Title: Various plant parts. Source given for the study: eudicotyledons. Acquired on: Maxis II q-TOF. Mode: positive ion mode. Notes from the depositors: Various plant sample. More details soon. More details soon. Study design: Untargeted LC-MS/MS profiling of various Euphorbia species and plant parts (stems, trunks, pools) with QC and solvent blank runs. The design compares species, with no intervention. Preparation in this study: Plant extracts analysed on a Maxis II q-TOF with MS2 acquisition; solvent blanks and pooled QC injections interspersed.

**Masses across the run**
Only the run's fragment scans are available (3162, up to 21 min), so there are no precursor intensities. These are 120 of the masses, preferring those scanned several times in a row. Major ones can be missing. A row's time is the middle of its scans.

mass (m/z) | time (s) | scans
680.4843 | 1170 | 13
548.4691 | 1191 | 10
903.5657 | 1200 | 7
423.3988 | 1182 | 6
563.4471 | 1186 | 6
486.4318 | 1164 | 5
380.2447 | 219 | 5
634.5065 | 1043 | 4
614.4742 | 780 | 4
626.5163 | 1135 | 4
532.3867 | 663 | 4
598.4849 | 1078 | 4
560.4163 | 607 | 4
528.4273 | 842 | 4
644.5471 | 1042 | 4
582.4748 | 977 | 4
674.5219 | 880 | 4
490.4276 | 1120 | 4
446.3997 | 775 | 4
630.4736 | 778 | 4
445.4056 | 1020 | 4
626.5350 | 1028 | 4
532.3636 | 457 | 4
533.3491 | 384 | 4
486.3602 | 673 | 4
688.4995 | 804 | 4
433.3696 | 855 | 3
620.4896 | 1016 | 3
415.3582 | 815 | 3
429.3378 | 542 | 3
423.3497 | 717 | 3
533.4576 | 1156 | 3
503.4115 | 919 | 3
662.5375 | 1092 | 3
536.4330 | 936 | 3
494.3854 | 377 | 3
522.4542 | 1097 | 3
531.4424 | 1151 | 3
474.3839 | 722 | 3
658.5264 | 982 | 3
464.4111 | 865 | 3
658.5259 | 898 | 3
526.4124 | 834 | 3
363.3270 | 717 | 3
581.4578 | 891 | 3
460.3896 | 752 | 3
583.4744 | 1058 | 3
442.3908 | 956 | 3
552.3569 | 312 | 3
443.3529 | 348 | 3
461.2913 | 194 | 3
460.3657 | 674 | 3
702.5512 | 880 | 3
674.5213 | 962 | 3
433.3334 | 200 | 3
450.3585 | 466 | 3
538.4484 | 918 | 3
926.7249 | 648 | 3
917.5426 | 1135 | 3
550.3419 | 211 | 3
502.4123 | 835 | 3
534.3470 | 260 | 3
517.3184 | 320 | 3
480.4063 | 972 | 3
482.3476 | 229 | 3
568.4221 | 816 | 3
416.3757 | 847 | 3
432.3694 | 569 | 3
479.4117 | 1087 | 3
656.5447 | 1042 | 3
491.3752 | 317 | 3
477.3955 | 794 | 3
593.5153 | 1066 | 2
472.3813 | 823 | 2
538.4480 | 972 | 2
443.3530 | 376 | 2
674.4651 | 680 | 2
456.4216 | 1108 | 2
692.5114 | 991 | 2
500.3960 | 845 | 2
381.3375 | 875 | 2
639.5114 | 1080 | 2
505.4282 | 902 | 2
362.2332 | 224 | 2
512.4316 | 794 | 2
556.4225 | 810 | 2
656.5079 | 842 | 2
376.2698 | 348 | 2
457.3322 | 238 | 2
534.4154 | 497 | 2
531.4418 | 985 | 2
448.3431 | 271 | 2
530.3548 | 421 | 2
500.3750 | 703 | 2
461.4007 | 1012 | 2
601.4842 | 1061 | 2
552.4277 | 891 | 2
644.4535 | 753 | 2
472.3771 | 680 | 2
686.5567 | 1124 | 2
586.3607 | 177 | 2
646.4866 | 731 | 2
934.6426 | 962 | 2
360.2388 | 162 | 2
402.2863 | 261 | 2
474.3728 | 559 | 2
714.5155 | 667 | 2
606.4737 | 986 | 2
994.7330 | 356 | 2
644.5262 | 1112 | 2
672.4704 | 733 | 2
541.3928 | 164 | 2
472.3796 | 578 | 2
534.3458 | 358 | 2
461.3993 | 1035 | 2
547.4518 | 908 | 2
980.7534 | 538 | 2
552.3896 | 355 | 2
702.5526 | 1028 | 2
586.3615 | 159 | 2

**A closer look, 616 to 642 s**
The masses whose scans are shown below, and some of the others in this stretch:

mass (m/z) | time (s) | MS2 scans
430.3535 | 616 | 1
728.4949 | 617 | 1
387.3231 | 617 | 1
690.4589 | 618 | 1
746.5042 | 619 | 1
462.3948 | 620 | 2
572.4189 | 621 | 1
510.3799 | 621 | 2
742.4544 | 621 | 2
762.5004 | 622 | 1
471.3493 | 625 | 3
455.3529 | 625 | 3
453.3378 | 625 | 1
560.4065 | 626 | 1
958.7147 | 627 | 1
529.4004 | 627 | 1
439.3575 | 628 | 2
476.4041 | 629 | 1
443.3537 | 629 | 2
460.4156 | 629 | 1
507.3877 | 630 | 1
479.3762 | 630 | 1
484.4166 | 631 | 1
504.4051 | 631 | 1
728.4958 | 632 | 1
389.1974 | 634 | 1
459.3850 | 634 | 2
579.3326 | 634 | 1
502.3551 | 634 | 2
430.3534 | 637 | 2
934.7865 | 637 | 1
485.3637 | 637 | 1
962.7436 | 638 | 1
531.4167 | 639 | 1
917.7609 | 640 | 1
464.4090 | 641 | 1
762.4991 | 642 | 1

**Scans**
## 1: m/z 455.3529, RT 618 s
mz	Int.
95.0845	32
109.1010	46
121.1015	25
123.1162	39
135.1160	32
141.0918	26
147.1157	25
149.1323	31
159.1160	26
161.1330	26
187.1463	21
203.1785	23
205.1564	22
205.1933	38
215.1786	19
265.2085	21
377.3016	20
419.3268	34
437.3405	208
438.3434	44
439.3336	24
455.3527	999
The ion is C30H47O3+. A better scan would help confirm this.

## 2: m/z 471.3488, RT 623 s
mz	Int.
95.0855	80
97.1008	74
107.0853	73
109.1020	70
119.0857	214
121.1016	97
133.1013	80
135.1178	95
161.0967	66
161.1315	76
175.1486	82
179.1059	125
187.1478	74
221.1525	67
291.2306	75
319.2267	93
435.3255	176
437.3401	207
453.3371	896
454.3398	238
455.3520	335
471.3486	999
C30H47O4+; most likely C30H46O4 as [M+H]+. No structure assigned.
Fragment ions:
  m/z 95.0855 C7H11+
  m/z 97.1008 C7H13+
  m/z 107.0853 C8H11+
  m/z 109.1020 C8H13+
  m/z 119.0857 C9H11+
  m/z 161.0967 C11H13O+
  m/z 187.1478 C14H19+
  m/z 319.2267 C20H31O3+
  m/z 435.3255 C30H43O2+ (2 H2O lost)
  m/z 453.3371 C30H45O3+ (H2O lost)
  m/z 471.3486 C30H47O4+ (precursor)

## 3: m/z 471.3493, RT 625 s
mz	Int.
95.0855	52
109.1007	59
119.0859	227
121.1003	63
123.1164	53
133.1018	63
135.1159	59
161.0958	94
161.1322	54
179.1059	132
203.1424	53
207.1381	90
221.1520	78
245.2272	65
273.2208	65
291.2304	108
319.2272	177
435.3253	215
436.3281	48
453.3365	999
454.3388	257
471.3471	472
C30H47O4+; most likely C30H46O4 as [M+H]+. No structure assigned.
Fragment ions:
  m/z 95.0855 C7H11+
  m/z 109.1007 C8H13+
  m/z 119.0859 C9H11+
  m/z 161.0958 C11H13O+
  m/z 207.1381 C13H19O2+
  m/z 245.2272 C18H29+
  m/z 273.2208 C19H29O+
  m/z 319.2272 C20H31O3+
  m/z 435.3253 C30H43O2+ (2 H2O lost)
  m/z 453.3365 C30H45O3+ (H2O lost)
  m/z 471.3471 C30H47O4+ (precursor)

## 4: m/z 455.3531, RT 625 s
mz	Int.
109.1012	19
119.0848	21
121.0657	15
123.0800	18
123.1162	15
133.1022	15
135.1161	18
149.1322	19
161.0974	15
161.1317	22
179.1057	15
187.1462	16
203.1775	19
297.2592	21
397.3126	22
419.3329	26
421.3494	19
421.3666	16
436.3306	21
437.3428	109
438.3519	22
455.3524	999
C30H47O3+; most likely C30H46O3 as [M+H]+. No structure assigned.
Fragment ions:
  m/z 109.1012 C8H13+
  m/z 121.0657 C8H9O+
  m/z 123.0800 C8H11O+
  m/z 161.0974 C11H13O+
  m/z 297.2592 C22H33+
  m/z 397.3126 C27H41O2+ (C3H6O lost)
  m/z 419.3329 C30H43O+ (2 H2O lost)
  m/z 437.3428 C30H45O2+ (H2O lost)
  m/z 438.3519 C30H46O2+•
  m/z 455.3524 C30H47O3+ (precursor)

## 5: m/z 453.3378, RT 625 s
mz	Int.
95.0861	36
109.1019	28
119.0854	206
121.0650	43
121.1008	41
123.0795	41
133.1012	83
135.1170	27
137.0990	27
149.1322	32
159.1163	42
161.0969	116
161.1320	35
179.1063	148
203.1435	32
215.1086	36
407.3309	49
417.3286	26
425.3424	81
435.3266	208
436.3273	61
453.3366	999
The ion is C30H45O3+.
Fragment ions:
  m/z 95.0861 C7H11+
  m/z 109.1019 C8H13+
  m/z 119.0854 C9H11+
  m/z 121.0650 C8H9O+
  m/z 161.0969 C11H13O+
  m/z 179.1063 C11H15O2+
  m/z 203.1435 C14H19O+
  m/z 215.1086 C14H15O2+
  m/z 407.3309 C29H43O+ (CH2O2 lost)
  m/z 425.3424 C29H45O2+ (CO lost)
  m/z 435.3266 C30H43O2+ (H2O lost)
  m/z 453.3366 C30H45O3+ (precursor)

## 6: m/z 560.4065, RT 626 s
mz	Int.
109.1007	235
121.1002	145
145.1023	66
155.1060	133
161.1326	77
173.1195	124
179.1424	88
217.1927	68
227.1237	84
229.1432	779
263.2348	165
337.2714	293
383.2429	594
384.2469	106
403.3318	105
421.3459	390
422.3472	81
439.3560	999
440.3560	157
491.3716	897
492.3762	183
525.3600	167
Small ions: 145.1023 C11H13+.

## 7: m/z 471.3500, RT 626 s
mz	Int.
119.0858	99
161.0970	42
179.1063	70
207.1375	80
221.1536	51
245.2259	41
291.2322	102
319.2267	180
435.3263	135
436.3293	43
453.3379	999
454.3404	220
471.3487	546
C30H47O4+; most likely C30H46O4 as [M+H]+. No structure assigned.
Fragment ions:
  m/z 119.0858 C9H11+
  m/z 161.0970 C11H13O+
  m/z 179.1063 C11H15O2+
  m/z 207.1375 C13H19O2+
  m/z 221.1536 C14H21O2+
  m/z 245.2259 C18H29+
  m/z 291.2322 C19H31O2+
  m/z 319.2267 C20H31O3+
  m/z 435.3263 C30H43O2+ (2 H2O lost)
  m/z 453.3379 C30H45O3+ (H2O lost)
  m/z 471.3487 C30H47O4+ (precursor)

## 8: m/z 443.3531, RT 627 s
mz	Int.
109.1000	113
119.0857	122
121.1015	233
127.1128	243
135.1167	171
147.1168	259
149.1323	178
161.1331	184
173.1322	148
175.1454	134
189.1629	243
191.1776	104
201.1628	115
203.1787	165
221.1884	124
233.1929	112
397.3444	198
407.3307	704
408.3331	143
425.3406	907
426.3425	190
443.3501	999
Neutral losses: 2 H2O to 407.3307. Small ions: 127.1128 C8H15O+, 119.0857 C9H11+.

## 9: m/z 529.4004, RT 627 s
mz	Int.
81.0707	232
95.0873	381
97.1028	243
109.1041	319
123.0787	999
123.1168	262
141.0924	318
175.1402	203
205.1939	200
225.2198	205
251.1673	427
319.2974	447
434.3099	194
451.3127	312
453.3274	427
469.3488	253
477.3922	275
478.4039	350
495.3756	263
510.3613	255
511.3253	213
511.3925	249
The ion is C32H53N2O4+. Another ion of the same compound would help confirm this.

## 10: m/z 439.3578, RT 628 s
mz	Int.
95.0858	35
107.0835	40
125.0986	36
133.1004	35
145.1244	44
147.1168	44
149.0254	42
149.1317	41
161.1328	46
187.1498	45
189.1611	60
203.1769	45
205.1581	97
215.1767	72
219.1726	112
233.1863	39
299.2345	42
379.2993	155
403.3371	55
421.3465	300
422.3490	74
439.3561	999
The ion is C30H47O2+.
Fragment ions:
  m/z 95.0858 C7H11+
  m/z 187.1498 C14H19+
  m/z 205.1581 C14H21O+
  m/z 379.2993 C27H39O+ (C3H8O lost)
  m/z 403.3371 C30H43+ (2 H2O lost)
  m/z 421.3465 C30H45O+ (H2O lost)
  m/z 439.3561 C30H47O2+ (precursor)

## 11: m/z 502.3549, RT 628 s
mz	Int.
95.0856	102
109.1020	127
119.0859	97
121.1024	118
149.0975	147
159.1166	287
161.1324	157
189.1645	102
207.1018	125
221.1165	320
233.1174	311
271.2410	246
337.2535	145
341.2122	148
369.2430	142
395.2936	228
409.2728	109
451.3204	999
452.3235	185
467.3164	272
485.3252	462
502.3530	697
C30H48NO5+; most likely C30H44O5 as [M+NH4]+. No structure assigned.
Fragment ions:
  m/z 95.0856 C7H11+
  m/z 109.1020 C8H13+
  m/z 119.0859 C9H11+
  m/z 149.0975 C10H13O+
  m/z 189.1645 C14H21+
  m/z 207.1018 C12H15O3+
  m/z 233.1174 C14H17O3+
  m/z 337.2535 C24H33O+
  m/z 341.2122 C22H29O3+
  m/z 369.2430 C24H33O3+
  m/z 395.2936 C27H39O2+
  m/z 409.2728 C27H37O3+
  m/z 467.3164 C30H43O4+ (H2O + NH3 lost)
  m/z 485.3252 C30H45O5+ (NH3 lost)
  m/z 502.3530 C30H48NO5+ (precursor)

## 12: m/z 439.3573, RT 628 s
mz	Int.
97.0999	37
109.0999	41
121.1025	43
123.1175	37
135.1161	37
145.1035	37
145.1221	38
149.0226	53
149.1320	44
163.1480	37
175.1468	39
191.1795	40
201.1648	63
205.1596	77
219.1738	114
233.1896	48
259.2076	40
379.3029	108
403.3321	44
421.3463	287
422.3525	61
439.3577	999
The ion is C30H47O2+.
Fragment ions:
  m/z 145.1221 C8H17O2+
  m/z 191.1795 C14H23+
  m/z 201.1648 C15H21+
  m/z 205.1596 C14H21O+
  m/z 219.1738 C15H23O+
  m/z 233.1896 C16H25O+
  m/z 259.2076 C18H27O+
  m/z 379.3029 C27H39O+ (C3H8O lost)
  m/z 421.3463 C30H45O+ (H2O lost)
  m/z 439.3577 C30H47O2+ (precursor)

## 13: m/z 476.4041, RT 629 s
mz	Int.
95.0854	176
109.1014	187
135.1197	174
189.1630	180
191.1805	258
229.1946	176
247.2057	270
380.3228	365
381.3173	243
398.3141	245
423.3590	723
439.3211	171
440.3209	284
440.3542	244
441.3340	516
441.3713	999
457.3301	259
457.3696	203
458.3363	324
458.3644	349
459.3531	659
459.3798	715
Neutral losses: NH3 to 459.3798. Small ions: 109.1014 C8H13+, 95.0854 C7H11+.

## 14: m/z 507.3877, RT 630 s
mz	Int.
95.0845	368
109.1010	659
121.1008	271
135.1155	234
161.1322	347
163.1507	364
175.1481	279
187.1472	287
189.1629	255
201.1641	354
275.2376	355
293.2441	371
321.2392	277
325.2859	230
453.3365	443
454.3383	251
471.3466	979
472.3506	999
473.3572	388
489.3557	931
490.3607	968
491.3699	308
Neutral losses: NH3 to 490.3607, H2O + NH3 to 472.3506. Small ions: 109.1010 C8H13+.

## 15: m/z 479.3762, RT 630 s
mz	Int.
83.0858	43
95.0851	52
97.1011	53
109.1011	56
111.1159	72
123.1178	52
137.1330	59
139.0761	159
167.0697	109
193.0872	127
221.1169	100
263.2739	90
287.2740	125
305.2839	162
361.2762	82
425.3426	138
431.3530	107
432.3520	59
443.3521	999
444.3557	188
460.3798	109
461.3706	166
Tentative composition C29H51O5+.
Fragment ions:
  m/z 83.0858 C6H11+
  m/z 95.0851 C7H11+
  m/z 97.1011 C7H13+
  m/z 109.1011 C8H13+
  m/z 137.1330 C10H17+
  m/z 139.0761 C8H11O2+
  m/z 193.0872 C11H13O3+
  m/z 221.1169 C13H17O3+
  m/z 263.2739 C19H35+
  m/z 287.2740 C21H35+
  m/z 305.2839 C21H37O+
  m/z 361.2762 C23H37O3+
  m/z 425.3426 C29H45O2+ (3 H2O lost)
  m/z 431.3530 C28H47O3+ (CH4O2 lost)
  m/z 443.3521 C29H47O3+ (2 H2O lost)

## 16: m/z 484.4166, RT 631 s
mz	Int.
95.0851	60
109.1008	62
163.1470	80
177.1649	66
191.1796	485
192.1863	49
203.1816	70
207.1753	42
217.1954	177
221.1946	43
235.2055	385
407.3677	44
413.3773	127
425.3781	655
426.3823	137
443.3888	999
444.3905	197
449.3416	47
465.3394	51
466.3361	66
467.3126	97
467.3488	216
Tentative composition C32H54NO2+.
Fragment ions:
  m/z 95.0851 C7H11+
  m/z 109.1008 C8H13+
  m/z 177.1649 C13H21+
  m/z 191.1796 C14H23+
  m/z 203.1816 C15H23+
  m/z 207.1753 C14H23O+
  m/z 217.1954 C16H25+
  m/z 235.2055 C16H27O+
  m/z 407.3677 C30H47+ (C2H7NO2 lost)
  m/z 413.3773 C29H49O+ (C3H5NO lost)
  m/z 425.3781 C30H49O+ (C2H5NO lost)
  m/z 443.3888 C30H51O2+ (C2H3N lost)

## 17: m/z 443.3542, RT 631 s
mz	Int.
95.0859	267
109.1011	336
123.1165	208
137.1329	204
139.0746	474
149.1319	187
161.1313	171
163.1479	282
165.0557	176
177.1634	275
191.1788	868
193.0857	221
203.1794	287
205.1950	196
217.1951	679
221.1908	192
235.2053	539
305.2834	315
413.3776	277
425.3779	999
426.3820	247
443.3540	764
Tentative composition C29H47O3+.
Fragment ions:
  m/z 95.0859 C7H11+
  m/z 109.1011 C8H13+
  m/z 137.1329 C10H17+
  m/z 165.0557 C9H9O3+
  m/z 177.1634 C13H21+
  m/z 193.0857 C11H13O3+
  m/z 203.1794 C15H23+
  m/z 205.1950 C15H25+
  m/z 217.1951 C16H25+
  m/z 221.1908 C15H25O+
  m/z 235.2053 C16H27O+
  m/z 305.2834 C21H37O+
  m/z 443.3540 C29H47O3+ (precursor)

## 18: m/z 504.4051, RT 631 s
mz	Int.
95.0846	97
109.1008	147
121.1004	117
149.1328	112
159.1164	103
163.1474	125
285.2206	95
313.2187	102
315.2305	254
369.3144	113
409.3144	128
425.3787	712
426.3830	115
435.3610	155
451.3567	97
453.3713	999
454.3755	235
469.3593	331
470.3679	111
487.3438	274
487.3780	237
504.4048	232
Tentative composition C31H54NO4+.

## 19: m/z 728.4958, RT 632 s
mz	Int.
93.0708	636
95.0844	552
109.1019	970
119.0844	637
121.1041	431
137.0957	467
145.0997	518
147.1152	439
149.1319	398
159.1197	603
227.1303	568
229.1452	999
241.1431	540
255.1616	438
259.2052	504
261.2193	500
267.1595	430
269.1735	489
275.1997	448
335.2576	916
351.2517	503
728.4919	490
Small ions: 109.1019 C8H13+, 93.0708 C7H9+.

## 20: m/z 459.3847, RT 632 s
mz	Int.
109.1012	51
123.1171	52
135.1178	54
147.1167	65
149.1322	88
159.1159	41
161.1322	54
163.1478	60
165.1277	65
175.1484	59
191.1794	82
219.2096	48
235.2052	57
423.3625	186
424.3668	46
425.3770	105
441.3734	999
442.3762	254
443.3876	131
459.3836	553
The ion is C30H51O3+.
Fragment ions:
  m/z 109.1012 C8H13+
  m/z 165.1277 C11H17O+
  m/z 191.1794 C14H23+
  m/z 235.2052 C16H27O+
  m/z 423.3625 C30H47O+ (2 H2O lost)
  m/z 441.3734 C30H49O2+ (H2O lost)
  m/z 459.3836 C30H51O3+ (precursor)

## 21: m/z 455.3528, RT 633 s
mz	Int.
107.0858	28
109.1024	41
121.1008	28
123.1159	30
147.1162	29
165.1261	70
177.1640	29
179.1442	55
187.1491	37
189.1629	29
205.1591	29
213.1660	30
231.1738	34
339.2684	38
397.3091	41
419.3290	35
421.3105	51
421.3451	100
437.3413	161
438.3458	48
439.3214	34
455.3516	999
The ion is C30H47O3+.
Fragment ions:
  m/z 107.0858 C8H11+
  m/z 109.1024 C8H13+
  m/z 177.1640 C13H21+
  m/z 179.1442 C12H19O+
  m/z 187.1491 C14H19+
  m/z 205.1591 C14H21O+
  m/z 213.1660 C16H21+
  m/z 231.1738 C16H23O+
  m/z 339.2684 C24H35O+
  m/z 397.3091 C27H41O2+ (C3H6O lost)
  m/z 421.3105 C29H41O2+
  m/z 437.3413 C30H45O2+ (H2O lost)
  m/z 439.3214 C29H43O3+ (CH4 lost)
  m/z 455.3516 C30H47O3+ (precursor)

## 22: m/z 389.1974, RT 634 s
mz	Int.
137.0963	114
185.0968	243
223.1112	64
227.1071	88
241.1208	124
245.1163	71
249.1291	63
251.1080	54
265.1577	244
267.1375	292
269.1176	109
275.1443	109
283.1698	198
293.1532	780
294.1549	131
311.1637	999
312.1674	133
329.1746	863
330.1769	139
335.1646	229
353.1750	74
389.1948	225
C22H29O6+; most likely C22H28O6 as [M+H]+. No structure assigned. Likely class: Prenol lipids.
Fragment ions:
  m/z 137.0963 C9H13O+
  m/z 185.0968 C13H13O+
  m/z 223.1112 C16H15O+
  m/z 227.1071 C15H15O2+
  m/z 267.1375 C18H19O2+
  m/z 269.1176 C17H17O3+
  m/z 275.1443 C20H19O+
  m/z 283.1698 C19H23O2+
  m/z 293.1532 C20H21O2+
  m/z 311.1637 C20H23O3+ (C2H6O3 lost)
  m/z 329.1746 C20H25O4+ (C2H4O2 lost)
  m/z 335.1646 C22H23O3+ (3 H2O lost)
  m/z 353.1750 C22H25O4+ (2 H2O lost)
  m/z 389.1948 C22H29O6+ (precursor)

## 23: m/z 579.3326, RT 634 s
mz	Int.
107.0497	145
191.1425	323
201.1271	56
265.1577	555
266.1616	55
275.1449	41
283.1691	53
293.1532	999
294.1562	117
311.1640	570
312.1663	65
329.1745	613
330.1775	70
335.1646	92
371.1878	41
Tentative composition C35H47O7+.
Fragment ions:
  m/z 107.0497 C7H7O+
  m/z 191.1425 C13H19O+
  m/z 201.1271 C14H17O+
  m/z 275.1449 C20H19O+
  m/z 283.1691 C19H23O2+
  m/z 293.1532 C20H21O2+
  m/z 311.1640 C20H23O3+
  m/z 329.1745 C20H25O4+
  m/z 335.1646 C22H23O3+
  m/z 371.1878 C22H27O5+

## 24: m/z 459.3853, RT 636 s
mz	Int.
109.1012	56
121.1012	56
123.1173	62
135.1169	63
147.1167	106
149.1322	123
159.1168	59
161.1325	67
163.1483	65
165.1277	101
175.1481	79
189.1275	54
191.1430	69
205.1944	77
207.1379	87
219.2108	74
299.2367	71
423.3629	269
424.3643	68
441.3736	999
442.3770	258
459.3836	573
The ion is C30H51O3+.
Fragment ions:
  m/z 109.1012 C8H13+
  m/z 165.1277 C11H17O+
  m/z 189.1275 C13H17O+
  m/z 191.1430 C13H19O+
  m/z 207.1379 C13H19O2+
  m/z 219.2108 C16H27+
  m/z 299.2367 C21H31O+
  m/z 423.3629 C30H47O+ (2 H2O lost)
  m/z 441.3736 C30H49O2+ (H2O lost)
  m/z 459.3836 C30H51O3+ (precursor)

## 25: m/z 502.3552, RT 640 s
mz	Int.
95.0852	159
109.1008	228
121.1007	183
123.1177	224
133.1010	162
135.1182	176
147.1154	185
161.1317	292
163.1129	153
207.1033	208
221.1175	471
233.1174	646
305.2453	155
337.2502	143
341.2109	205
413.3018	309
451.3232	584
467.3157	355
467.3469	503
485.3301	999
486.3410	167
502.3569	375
Tentative composition C30H48NO5+.
Fragment ions:
  m/z 95.0852 C7H11+
  m/z 109.1008 C8H13+
  m/z 163.1129 C11H15O+
  m/z 207.1033 C12H15O3+
  m/z 221.1175 C13H17O3+
  m/z 233.1174 C14H17O3+
  m/z 341.2109 C22H29O3+
  m/z 467.3157 C30H43O4+ (H2O + NH3 lost)
  m/z 485.3301 C30H45O5+ (NH3 lost)
  m/z 502.3569 C30H48NO5+ (precursor)

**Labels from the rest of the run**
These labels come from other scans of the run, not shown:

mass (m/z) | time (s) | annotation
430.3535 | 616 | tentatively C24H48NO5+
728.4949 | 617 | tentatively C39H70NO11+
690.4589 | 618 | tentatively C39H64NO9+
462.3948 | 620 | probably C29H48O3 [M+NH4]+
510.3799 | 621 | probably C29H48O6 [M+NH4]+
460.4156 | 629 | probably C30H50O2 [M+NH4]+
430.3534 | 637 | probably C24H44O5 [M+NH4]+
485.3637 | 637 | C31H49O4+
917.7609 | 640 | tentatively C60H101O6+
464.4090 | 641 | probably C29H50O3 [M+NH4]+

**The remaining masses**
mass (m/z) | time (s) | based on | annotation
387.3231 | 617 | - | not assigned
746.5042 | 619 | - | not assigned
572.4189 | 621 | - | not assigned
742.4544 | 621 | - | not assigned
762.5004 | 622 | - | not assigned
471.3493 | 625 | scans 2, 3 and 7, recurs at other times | probably C30H46O4 [M+H]+ (perhaps background, or a peak's tail)
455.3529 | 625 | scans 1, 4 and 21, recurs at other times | probably C30H46O3 [M+H]+ (perhaps background, or a peak's tail)
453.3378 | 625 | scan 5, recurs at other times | C30H45O3+ (perhaps background, or a peak's tail)
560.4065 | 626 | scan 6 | not assigned
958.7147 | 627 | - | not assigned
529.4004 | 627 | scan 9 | probably C32H53N2O4+
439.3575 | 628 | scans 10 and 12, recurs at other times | C30H47O2+ (perhaps background, or a peak's tail)
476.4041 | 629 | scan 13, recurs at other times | not assigned (perhaps background, or a peak's tail)
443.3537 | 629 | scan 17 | tentatively C29H47O3+
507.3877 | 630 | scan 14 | not assigned
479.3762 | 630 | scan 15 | tentatively C29H51O5+
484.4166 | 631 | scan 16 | tentatively C32H54NO2+
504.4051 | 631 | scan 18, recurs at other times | tentatively C31H54NO4+ (perhaps background, or a peak's tail)
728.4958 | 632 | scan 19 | not assigned
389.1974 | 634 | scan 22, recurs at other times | probably C22H28O6 [M+H]+ (perhaps background, or a peak's tail)
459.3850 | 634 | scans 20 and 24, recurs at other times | C30H51O3+ (perhaps background, or a peak's tail)
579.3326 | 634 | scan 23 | tentatively C35H47O7+
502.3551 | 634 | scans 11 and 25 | probably C30H44O5 [M+NH4]+
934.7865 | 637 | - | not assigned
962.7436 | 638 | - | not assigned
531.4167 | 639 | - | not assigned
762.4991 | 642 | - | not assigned